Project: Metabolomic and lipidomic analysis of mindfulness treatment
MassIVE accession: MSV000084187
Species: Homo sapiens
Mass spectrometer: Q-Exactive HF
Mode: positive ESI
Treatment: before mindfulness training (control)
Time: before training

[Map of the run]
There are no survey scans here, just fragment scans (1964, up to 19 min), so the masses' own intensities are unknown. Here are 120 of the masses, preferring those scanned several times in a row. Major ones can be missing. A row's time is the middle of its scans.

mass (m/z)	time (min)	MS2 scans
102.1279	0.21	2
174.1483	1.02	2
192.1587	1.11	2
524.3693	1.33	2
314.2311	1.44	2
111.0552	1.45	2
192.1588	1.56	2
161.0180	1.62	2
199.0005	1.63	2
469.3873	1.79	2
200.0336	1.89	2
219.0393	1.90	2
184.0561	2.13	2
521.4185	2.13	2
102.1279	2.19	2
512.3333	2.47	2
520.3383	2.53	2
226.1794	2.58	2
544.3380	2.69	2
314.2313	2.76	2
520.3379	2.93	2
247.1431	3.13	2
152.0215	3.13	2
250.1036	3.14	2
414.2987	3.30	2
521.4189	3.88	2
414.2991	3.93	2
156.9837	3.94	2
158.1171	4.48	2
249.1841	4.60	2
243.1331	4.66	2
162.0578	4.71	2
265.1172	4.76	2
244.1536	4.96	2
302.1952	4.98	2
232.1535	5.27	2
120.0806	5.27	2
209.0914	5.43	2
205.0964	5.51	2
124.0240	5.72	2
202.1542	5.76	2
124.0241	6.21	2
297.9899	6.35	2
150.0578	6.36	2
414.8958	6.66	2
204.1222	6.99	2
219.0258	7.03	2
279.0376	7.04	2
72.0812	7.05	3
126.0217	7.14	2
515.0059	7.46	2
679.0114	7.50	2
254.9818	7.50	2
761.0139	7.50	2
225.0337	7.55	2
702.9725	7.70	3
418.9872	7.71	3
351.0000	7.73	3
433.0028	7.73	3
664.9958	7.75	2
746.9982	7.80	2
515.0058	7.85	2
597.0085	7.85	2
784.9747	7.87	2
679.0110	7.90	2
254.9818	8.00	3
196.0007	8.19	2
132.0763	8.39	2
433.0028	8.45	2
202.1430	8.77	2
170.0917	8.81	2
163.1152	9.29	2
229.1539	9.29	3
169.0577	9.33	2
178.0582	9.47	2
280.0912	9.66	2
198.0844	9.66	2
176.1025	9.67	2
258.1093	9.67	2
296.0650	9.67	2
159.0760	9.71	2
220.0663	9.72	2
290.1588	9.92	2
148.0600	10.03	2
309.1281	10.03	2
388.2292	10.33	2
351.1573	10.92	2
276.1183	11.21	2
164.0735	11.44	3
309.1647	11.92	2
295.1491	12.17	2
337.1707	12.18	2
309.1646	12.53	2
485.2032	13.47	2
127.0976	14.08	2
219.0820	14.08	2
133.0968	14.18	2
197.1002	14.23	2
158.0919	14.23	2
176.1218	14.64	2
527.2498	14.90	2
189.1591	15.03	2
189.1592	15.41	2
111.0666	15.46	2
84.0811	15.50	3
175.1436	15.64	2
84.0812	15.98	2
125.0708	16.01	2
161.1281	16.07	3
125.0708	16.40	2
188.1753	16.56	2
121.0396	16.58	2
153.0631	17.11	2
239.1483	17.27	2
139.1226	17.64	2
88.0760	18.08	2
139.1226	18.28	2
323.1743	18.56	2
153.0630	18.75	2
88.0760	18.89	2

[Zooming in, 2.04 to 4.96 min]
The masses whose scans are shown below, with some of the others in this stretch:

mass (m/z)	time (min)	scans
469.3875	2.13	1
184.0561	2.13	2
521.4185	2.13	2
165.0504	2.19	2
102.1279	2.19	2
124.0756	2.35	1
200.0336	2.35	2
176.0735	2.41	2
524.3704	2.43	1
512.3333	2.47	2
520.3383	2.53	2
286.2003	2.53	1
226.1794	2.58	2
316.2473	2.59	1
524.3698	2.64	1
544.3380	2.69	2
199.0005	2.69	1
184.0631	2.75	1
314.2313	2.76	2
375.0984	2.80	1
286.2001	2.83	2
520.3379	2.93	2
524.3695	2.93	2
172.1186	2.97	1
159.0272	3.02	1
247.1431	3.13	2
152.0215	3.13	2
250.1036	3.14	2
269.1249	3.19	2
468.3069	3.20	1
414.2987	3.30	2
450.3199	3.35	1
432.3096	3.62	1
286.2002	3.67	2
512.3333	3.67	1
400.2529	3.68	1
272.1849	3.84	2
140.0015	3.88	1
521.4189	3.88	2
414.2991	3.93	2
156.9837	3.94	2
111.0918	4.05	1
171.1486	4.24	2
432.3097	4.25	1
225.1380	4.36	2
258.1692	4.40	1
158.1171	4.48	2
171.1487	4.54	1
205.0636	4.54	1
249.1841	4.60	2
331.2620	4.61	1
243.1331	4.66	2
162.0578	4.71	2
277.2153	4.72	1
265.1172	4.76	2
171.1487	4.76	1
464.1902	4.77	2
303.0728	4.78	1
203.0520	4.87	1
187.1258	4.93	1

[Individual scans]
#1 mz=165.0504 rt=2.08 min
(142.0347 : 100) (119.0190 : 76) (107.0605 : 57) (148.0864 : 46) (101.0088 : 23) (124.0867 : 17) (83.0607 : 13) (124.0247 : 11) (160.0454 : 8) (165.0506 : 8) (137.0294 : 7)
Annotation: Probably not a sample metabolite as such: magnesium adduct ion, MgC6H9N2O2+. Estimated probability 0.51.

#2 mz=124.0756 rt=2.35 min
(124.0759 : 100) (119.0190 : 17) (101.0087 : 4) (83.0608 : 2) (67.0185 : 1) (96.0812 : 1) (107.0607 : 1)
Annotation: Composition C7H10NO+; not identified further.

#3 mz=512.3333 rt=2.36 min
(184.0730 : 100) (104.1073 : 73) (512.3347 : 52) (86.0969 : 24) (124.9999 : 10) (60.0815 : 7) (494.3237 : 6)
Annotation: Tentatively the lipid LPC 16:0;O (C24H50NO8P, [M+H]+). Estimated probability 0.99.
Assigned peaks: 60.0815 C3H10N+ | 86.0969 C5H12N+ | 104.1073 C5H14NO+ | 124.9999 C2H6O4P+ | 184.0730 C5H15NO4P+ | 494.3237 C24H49NO7P+ (H2O lost) | 512.3347 precursor

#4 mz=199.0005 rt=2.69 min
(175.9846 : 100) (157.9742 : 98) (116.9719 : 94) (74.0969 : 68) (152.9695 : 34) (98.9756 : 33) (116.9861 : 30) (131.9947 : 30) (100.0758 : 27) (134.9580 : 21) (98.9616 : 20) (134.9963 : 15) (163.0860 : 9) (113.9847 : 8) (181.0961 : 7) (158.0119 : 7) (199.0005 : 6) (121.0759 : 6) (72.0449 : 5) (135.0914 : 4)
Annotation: Reads as inorganic or metal-containing ion. Estimated probability 0.80.

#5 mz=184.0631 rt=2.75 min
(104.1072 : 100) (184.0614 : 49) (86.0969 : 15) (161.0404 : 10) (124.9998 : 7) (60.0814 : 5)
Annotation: [M+H]+ of C5H13NO4S, probably choline sulfate, C[N+](C)(C)CCOS(=O)(=O)[O-]. Estimated probability 0.73. Class: Organic sulfuric acids and derivatives.
Structure candidates for C5H13NO4S [M+H]+, most likely first: choline sulfate, C[N+](C)(C)CCOS(=O)(=O)[O-] (73%) | none of these (27%)
Assigned peaks: 60.0814 C3H10N+ protonated trimethylamine | 86.0969 C5H12N+ (H2O4S lost) | 104.1072 C5H14NO+ choline

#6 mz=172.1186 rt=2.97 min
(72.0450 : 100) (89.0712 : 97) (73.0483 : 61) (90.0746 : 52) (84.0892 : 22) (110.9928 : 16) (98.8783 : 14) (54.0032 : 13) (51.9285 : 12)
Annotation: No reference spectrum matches. No formula scored well. Fragments with one fitting formula: 89.0712 C3H9N2O+.

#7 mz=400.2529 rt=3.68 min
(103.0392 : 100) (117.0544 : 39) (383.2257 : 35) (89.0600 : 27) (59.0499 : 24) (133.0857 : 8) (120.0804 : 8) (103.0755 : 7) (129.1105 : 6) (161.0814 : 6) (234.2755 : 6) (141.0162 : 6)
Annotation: C17H38NO9+; most likely C17H34O9 as [M+NH4]+. No structure assigned. Estimated probability 0.96. Class: Carboxylic acids and derivatives.
Structure candidates for C17H34O9 [M+NH4]+, most likely first: CCOCCOCCOCCOCCOCCOCCOCC(=O)OC (14%) | CCOC(=O)COCCOCCOCCOCCOCCOCCOC (12%) | none of these (74%)
Assigned peaks: 59.0499 C3H7O+ | 89.0600 C4H9O2+ | 103.0392 C4H7O3+ | 103.0755 C5H11O2+ | 117.0544 C5H9O3+ | 133.0857 C6H13O3+ | 161.0814 C7H13O4+

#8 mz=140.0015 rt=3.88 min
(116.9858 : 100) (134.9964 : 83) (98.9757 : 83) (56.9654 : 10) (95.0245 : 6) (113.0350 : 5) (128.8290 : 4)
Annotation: Reads as inorganic or metal-containing ion. Estimated probability 0.80.

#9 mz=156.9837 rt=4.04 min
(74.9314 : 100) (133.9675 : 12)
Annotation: Reads as inorganic or metal-containing ion. Estimated probability 0.80.

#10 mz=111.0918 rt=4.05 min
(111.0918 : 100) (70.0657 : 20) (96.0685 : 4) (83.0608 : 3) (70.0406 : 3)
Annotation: Best ion formula, uncertain: C6H11N2+. Estimated probability 0.80.
Assigned peaks: 70.0657 C4H8N+ (C2H3N lost) | 83.0608 C4H7N2+ (C2H4 lost) | 111.0918 precursor

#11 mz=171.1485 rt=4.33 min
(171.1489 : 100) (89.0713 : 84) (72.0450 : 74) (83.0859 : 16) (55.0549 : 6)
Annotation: C9H19N2O+; most likely C9H18N2O as [M+H]+. No structure assigned. Estimated probability 0.91.
Structure candidates for C9H18N2O [M+H]+, most likely first: 3-Cyclohexyl-1,1-dimethylurea, CN(C)C(=O)NC1CCCCC1 (28%) | none of these (72%)
Assigned peaks: 55.0549 C4H7+ (C5H12N2O lost) | 72.0450 C3H6NO+ (C6H13N lost) | 83.0859 C6H11+ (C3H8N2O lost) | 89.0713 C3H9N2O+ (C6H10 lost) | 171.1489 precursor

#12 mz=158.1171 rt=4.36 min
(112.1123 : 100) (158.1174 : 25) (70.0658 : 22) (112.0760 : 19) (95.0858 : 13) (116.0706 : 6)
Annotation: C8H16NO2+; most likely C8H15NO2 as [M+H]+. No structure assigned. Estimated probability 0.75. Class: Carboxylic acids and derivatives.
Assigned peaks: 70.0658 C4H8N+ (C4H8O2 lost) | 95.0858 C7H11+ (CH5NO2 lost) | 112.0760 C6H10NO+ (C2H6O lost) | 112.1123 C7H14N+ (CH2O2 lost) | 116.0706 C5H10NO2+ (C3H6 lost) | 158.1174 precursor

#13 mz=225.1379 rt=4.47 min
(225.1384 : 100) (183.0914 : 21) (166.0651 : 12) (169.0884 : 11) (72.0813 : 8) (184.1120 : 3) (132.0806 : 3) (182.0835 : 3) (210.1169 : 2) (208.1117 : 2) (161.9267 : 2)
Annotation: C15H17N2+; most likely C15H16N2 as [M+H]+. No structure assigned. Estimated probability 0.88.
Assigned peaks: 72.0813 C4H10N+ (C11H7N lost) | 132.0806 C9H10N+ (C6H7N lost) | 166.0651 C12H8N+ (C3H9N lost) | 169.0884 C12H11N+• | 182.0835 C12H10N2+• | 183.0914 C12H11N2+ (C3H6 lost) | 184.1120 C13H14N+ (C2H3N lost) | 208.1117 C15H14N+ (NH3 lost) | 225.1384 precursor

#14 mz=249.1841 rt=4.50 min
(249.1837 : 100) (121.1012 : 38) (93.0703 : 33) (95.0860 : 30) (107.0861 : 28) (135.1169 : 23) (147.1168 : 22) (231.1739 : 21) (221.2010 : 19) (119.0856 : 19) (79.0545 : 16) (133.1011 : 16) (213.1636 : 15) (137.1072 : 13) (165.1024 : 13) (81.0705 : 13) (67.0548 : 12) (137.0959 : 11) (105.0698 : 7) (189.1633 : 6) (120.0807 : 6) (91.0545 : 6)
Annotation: Formula only (level 4): ion C16H25O2+; adduct uncertain.
Assigned peaks: 67.0548 C5H7+ (C11H18O2 lost) | 79.0545 C6H7+ (C10H18O2 lost) | 81.0705 C6H9+ (C10H16O2 lost) | 91.0545 C7H7+ (C9H18O2 lost) | 93.0703 C7H9+ (C9H16O2 lost) | 95.0860 C7H11+ (C9H14O2 lost) | 105.0698 C8H9+ (C8H16O2 lost) | 107.0861 C8H11+ (C8H14O2 lost) | 119.0856 C9H11+ (C7H14O2 lost) | 121.1012 C9H13+ (C7H12O2 lost) | 133.1011 C10H13+ (C6H12O2 lost) | 135.1169 C10H15+ (C6H10O2 lost) | 137.0959 C9H13O+ (C7H12O lost) | 147.1168 C11H15+ (C5H10O2 lost) | 189.1633 C14H21+ (C2H4O2 lost) | 213.1636 C16H21+ (2 H2O lost) | 231.1739 C16H23O+ (H2O lost) | 249.1837 precursor

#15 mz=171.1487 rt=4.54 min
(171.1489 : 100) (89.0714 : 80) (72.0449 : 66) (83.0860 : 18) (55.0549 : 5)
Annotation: C9H19N2O+; most likely C9H18N2O as [M+H]+. No structure assigned. Estimated probability 0.91.
Structure candidates for C9H18N2O [M+H]+, most likely first: 3-Cyclohexyl-1,1-dimethylurea, CN(C)C(=O)NC1CCCCC1 (28%) | none of these (72%)
Assigned peaks: 55.0549 C4H7+ (C5H12N2O lost) | 72.0449 C3H6NO+ (C6H13N lost) | 83.0860 C6H11+ (C3H8N2O lost) | 89.0714 C3H9N2O+ (C6H10 lost) | 171.1489 precursor

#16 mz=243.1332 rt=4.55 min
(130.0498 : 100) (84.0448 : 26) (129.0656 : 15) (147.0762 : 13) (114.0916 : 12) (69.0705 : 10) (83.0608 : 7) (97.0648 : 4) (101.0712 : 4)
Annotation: C11H19N2O4+; most likely C11H18N2O4 as [M+H]+. No structure assigned. Estimated probability 0.74. Class: Carboxylic acids and derivatives.
Assigned peaks: 69.0705 C5H9+ (C6H10N2O4 lost) | 83.0608 C4H7N2+ (C7H12O4 lost) | 84.0448 C4H6NO+ (C7H13NO3 lost) | 97.0648 C6H9O+ (C5H10N2O3 lost) | 101.0712 C4H9N2O+ (C7H10O3 lost) | 114.0916 C6H12NO+ (C5H7NO3 lost) | 129.0656 C5H9N2O2+ (C6H10O2 lost) | 130.0498 C5H8NO3+ (C6H11NO lost) | 147.0762 C5H11N2O3+ (C6H8O lost)

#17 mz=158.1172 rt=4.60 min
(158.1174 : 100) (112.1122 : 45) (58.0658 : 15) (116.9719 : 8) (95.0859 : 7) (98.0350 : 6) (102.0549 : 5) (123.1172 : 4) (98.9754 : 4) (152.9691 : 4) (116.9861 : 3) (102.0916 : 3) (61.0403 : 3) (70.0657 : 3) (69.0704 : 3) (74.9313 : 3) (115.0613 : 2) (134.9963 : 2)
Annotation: C8H16NO2+; most likely C8H15NO2 as [M+H]+. No structure assigned. Estimated probability 0.78. Class: Carboxylic acids and derivatives.
Assigned peaks: 58.0658 C3H8N+ (C5H8O2 lost) | 69.0704 C5H9+ (C3H7NO2 lost) | 70.0657 C4H8N+ (C4H8O2 lost) | 95.0859 C7H11+ (CH5NO2 lost) | 102.0549 C4H8NO2+ (C4H8 lost) | 102.0916 C5H12NO+ (C3H4O lost) | 112.1122 C7H14N+ (CH2O2 lost) | 158.1174 precursor

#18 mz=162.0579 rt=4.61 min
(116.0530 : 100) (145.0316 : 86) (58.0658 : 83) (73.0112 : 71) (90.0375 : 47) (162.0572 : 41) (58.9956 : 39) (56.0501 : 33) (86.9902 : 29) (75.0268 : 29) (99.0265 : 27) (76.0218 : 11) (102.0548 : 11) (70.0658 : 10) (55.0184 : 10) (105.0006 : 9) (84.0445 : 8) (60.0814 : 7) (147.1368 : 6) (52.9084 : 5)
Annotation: C6H12NO2S+; most likely C6H11NO2S as [M+H]+. No structure assigned. Estimated probability 0.83. Class: Carboxylic acids and derivatives.
Structure candidates for C6H11NO2S [M+H]+, most likely first: 6-methylthiomorpholine-3-carboxylic acid, CC1CNC(C(=O)O)CS1 (15%) | 5-methylthiomorpholine-3-carboxylic acid, CC1CSCC(C(=O)O)N1 (15%) | 2-ethyl-1,3-thiazolidine-4-carboxylic acid, CCC1NC(C(=O)O)CS1 (5%) | S-allyl-L-cysteine, C=CCSCC(N)C(=O)O (5%) | CC1(C)NC(C(=O)O)CS1 (4%) | none of these (56%)
Assigned peaks: 55.0184 C3H3O+ (C3H9NOS lost) | 56.0501 C3H6N+ (C3H6O2S lost) | 58.0658 C3H8N+ (C3H4O2S lost) | 58.9956 C2H3S+ (C4H9NO2 lost) | 60.0814 C3H10N+ (C3H2O2S lost) | 70.0658 C4H8N+ (C2H4O2S lost) | 73.0112 C3H5S+ (C3H7NO2 lost) | 75.0268 C3H7S+ (C3H5NO2 lost) | 76.0218 C2H6NS+ (C4H6O2 lost) | 84.0445 C4H6NO+ (C2H6OS lost) | 86.9902 C3H3OS+ (C3H9NO lost) | 90.0375 C3H8NS+ (C3H4O2 lost) | 99.0265 C5H7S+ (CH5NO2 lost) | 102.0548 C4H8NO2+ (C2H4S lost) | 105.0006 C3H5O2S+ (C3H7N lost) | 116.0530 C5H10NS+ (CH2O2 lost) | 145.0316 C6H9O2S+ (NH3 lost) | 162.0572 precursor

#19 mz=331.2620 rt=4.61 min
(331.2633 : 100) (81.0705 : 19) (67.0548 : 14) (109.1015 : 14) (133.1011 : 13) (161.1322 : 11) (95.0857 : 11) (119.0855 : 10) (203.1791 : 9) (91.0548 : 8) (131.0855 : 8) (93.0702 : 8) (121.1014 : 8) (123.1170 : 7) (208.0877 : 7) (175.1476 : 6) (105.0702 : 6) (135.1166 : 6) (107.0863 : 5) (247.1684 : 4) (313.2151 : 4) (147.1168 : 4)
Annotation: Tentatively the lipid FA 22:4;O (C22H36O3, [M+H-H2O]+). Estimated probability 0.82.
Assigned peaks: 67.0548 C5H7+ | 81.0705 C6H9+ | 91.0548 C7H7+ | 93.0702 C7H9+ | 95.0857 C7H11+ | 105.0702 C8H9+ | 107.0863 C8H11+ | 109.1015 C8H13+ | 119.0855 C9H11+ | 121.1014 C9H13+ | 123.1170 C9H15+ | 131.0855 C10H11+ | 133.1011 C10H13+ (C12H22O2 lost) | 135.1166 C10H15+ (C12H20O2 lost) | 147.1168 C11H15+ (C11H20O2 lost) | 161.1322 C12H17+ (C10H18O2 lost) | 175.1476 C13H19+ (C9H16O2 lost) | 203.1791 C15H23+ (C7H12O2 lost) | 247.1684 C16H23O2+ (C6H12 lost) | 331.2633 precursor

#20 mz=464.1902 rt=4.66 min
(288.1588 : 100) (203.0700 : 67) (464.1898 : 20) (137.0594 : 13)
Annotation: C23H30NO9+; most likely C23H29NO9 as [M+H]+. No structure assigned. Estimated probability 0.99. Class: Organooxygen compounds.
Structure candidates for C23H29NO9 [M+H]+, most likely first: COc1cc(C=CC=CC(=O)N2CCCCC2)ccc1OC1OC(C(=O)O)C(O)C(O)C1O (in silico) (21%) | COc1ccc(C=CC=CC(=O)N2CCCCC2)cc1OC1OC(C(=O)O)C(O)C(O)C1O (in silico) (3%) | none of these (76%)
Assigned peaks: 137.0594 C8H9O2+ | 203.0700 C12H11O3+ | 288.1588 C17H22NO3+ (C6H8O6 lost) | 464.1898 precursor

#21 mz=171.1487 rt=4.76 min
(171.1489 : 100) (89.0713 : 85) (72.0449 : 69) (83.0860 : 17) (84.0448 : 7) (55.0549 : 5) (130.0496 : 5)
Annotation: C9H19N2O+; most likely C9H18N2O as [M+H]+. No structure assigned. Estimated probability 0.90.
Structure candidates for C9H18N2O [M+H]+, most likely first: 3-Cyclohexyl-1,1-dimethylurea, CN(C)C(=O)NC1CCCCC1 (28%) | none of these (72%)
Assigned peaks: 55.0549 C4H7+ (C5H12N2O lost) | 72.0449 C3H6NO+ (C6H13N lost) | 83.0860 C6H11+ (C3H8N2O lost) | 84.0448 C4H6NO+ (C5H13N lost) | 89.0713 C3H9N2O+ (C6H10 lost) | 171.1489 precursor

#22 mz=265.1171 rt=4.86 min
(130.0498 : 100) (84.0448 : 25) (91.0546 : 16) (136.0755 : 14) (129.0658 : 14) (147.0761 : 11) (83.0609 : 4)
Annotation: Neutral formula C13H16N2O4 ([M+H]+); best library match Phenylacetylglutamine, SMILES N=C(O)CCC(N=C(O)Cc1ccccc1)C(=O)O. Class: Organic acids and derivatives > Carboxylic acids and derivatives.
Assigned peaks: 83.0609 C4H7N2+ (C9H10O4 lost) | 84.0448 C4H6NO+ (C9H11NO3 lost) | 91.0546 C7H7+ benzyl/tropylium | 129.0658 C5H9N2O2+ (C8H8O2 lost) | 130.0498 C5H8NO3+ (*C(CCC(=N)O)C(=O)O) | 136.0755 C8H10NO+ (*N=C(O)Cc1ccccc1) | 147.0761 C5H11N2O3+ (C8H6O lost)

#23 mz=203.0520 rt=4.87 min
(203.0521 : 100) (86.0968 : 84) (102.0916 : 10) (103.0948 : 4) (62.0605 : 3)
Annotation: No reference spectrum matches. No formula scored well.

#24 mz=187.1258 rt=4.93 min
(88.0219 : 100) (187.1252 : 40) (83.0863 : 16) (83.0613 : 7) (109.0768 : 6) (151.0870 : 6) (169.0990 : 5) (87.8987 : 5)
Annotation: Best ion formula, uncertain: C9H19N2S+. Estimated probability 0.66.
Structure candidates for C9H18N2S [M+H]+, most likely first: 3-butyl-2,3,6,7-tetrahydro-1,4-thiazepin-5-amine, CCCCC1CSCCC(N)=N1 (4%) | 3-(2-methylpropyl)-2,3,6,7-tetrahydro-1,4-thiazepin-5-amine, CC(C)CC1CSCCC(N)=N1 (4%) | CSCC(N)=NC1CCCCC1 (in silico) (3%) | none of these (89%)
Assigned peaks: 83.0613 C4H7N2+ (C5H12S lost) | 83.0863 C6H11+ (C3H8N2S lost) | 88.0219 C3H6NS+ (C6H13N lost) | 109.0768 C6H9N2+ | 187.1252 precursor

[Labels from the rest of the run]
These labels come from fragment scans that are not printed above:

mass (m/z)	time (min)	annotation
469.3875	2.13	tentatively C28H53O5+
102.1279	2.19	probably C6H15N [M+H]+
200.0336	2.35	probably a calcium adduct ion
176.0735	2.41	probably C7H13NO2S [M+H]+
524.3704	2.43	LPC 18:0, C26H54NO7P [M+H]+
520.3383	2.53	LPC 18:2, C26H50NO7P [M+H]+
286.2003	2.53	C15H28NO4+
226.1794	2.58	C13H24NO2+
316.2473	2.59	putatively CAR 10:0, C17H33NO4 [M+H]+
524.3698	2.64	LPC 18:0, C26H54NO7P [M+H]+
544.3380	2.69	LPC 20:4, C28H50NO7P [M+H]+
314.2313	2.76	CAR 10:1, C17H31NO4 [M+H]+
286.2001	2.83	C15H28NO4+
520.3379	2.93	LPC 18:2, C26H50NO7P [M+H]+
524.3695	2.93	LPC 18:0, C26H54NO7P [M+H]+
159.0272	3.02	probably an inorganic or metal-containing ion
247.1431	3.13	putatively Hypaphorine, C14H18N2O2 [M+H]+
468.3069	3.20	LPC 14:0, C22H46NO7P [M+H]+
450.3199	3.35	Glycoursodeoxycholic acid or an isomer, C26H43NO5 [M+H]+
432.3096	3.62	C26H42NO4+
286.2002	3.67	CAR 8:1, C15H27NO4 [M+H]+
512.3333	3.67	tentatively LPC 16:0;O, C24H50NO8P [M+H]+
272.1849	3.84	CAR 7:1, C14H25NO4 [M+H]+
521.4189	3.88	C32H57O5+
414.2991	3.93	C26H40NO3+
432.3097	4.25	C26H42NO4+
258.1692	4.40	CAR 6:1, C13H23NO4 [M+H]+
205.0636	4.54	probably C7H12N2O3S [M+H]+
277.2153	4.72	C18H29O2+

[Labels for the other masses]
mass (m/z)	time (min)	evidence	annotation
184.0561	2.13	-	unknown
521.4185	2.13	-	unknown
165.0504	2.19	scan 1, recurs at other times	probably a magnesium adduct ion (perhaps background, or a peak's tail)
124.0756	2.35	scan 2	probably C7H10NO+
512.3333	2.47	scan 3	tentatively LPC 16:0;O, C24H50NO8P [M+H]+
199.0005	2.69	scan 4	probably an inorganic or metal-containing ion
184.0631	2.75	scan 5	likely choline sulfate, C5H13NO4S [M+H]+
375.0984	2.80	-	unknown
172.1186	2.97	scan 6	unknown
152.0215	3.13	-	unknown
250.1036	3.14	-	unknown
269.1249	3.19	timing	probably [M+Na]+ of the molecule that gives 247.1431 (putatively Hypaphorine)
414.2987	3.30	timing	probably [M+H-2H2O]+ of the molecule that gives 450.3199 (Glycoursodeoxycholic acid or an isomer)
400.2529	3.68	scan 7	probably C17H34O9 [M+NH4]+
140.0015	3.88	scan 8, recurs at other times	probably an inorganic or metal-containing ion (perhaps background, or a peak's tail)
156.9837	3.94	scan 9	probably an inorganic or metal-containing ion
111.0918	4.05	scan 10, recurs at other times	tentatively C6H11N2+ (perhaps background, or a peak's tail)
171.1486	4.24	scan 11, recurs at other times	probably C9H18N2O [M+H]+ (perhaps background, or a peak's tail)
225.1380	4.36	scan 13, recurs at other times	probably C15H16N2 [M+H]+ (perhaps background, or a peak's tail)
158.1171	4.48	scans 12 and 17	probably C8H15NO2 [M+H]+
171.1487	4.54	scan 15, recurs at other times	probably C9H18N2O [M+H]+ (perhaps background, or a peak's tail)
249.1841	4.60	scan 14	C16H25O2+
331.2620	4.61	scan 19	tentatively FA 22:4;O, C22H36O3 [M+H-H2O]+
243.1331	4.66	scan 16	probably C11H18N2O4 [M+H]+
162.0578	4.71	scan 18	probably C6H11NO2S [M+H]+
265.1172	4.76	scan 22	putatively Phenylacetylglutamine, C13H16N2O4 [M+H]+
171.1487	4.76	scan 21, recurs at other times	probably C9H18N2O [M+H]+ (perhaps background, or a peak's tail)
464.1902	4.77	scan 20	probably C23H29NO9 [M+H]+
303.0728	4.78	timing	probably [M+K]+ of the molecule that gives 265.1172 (putatively Phenylacetylglutamine)
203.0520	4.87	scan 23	unknown
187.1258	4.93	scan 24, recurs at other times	tentatively C9H19N2S+ (perhaps background, or a peak's tail)

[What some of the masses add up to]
- At 3.13 min, 2 masses probably come from one molecule, putatively Hypaphorine (C14H18N2O2): 247.1431 [M+H]+ and 269.1249 [M+Na]+.
- At 3.35 min, 2 masses probably come from one molecule, Glycoursodeoxycholic acid or an isomer (C26H43NO5): 450.3199 [M+H]+ and 414.2987 [M+H-2H2O]+.
- At 4.76 min, 2 masses probably come from one molecule, putatively Phenylacetylglutamine (C13H16N2O4): 265.1172 [M+H]+ and 303.0728 [M+K]+.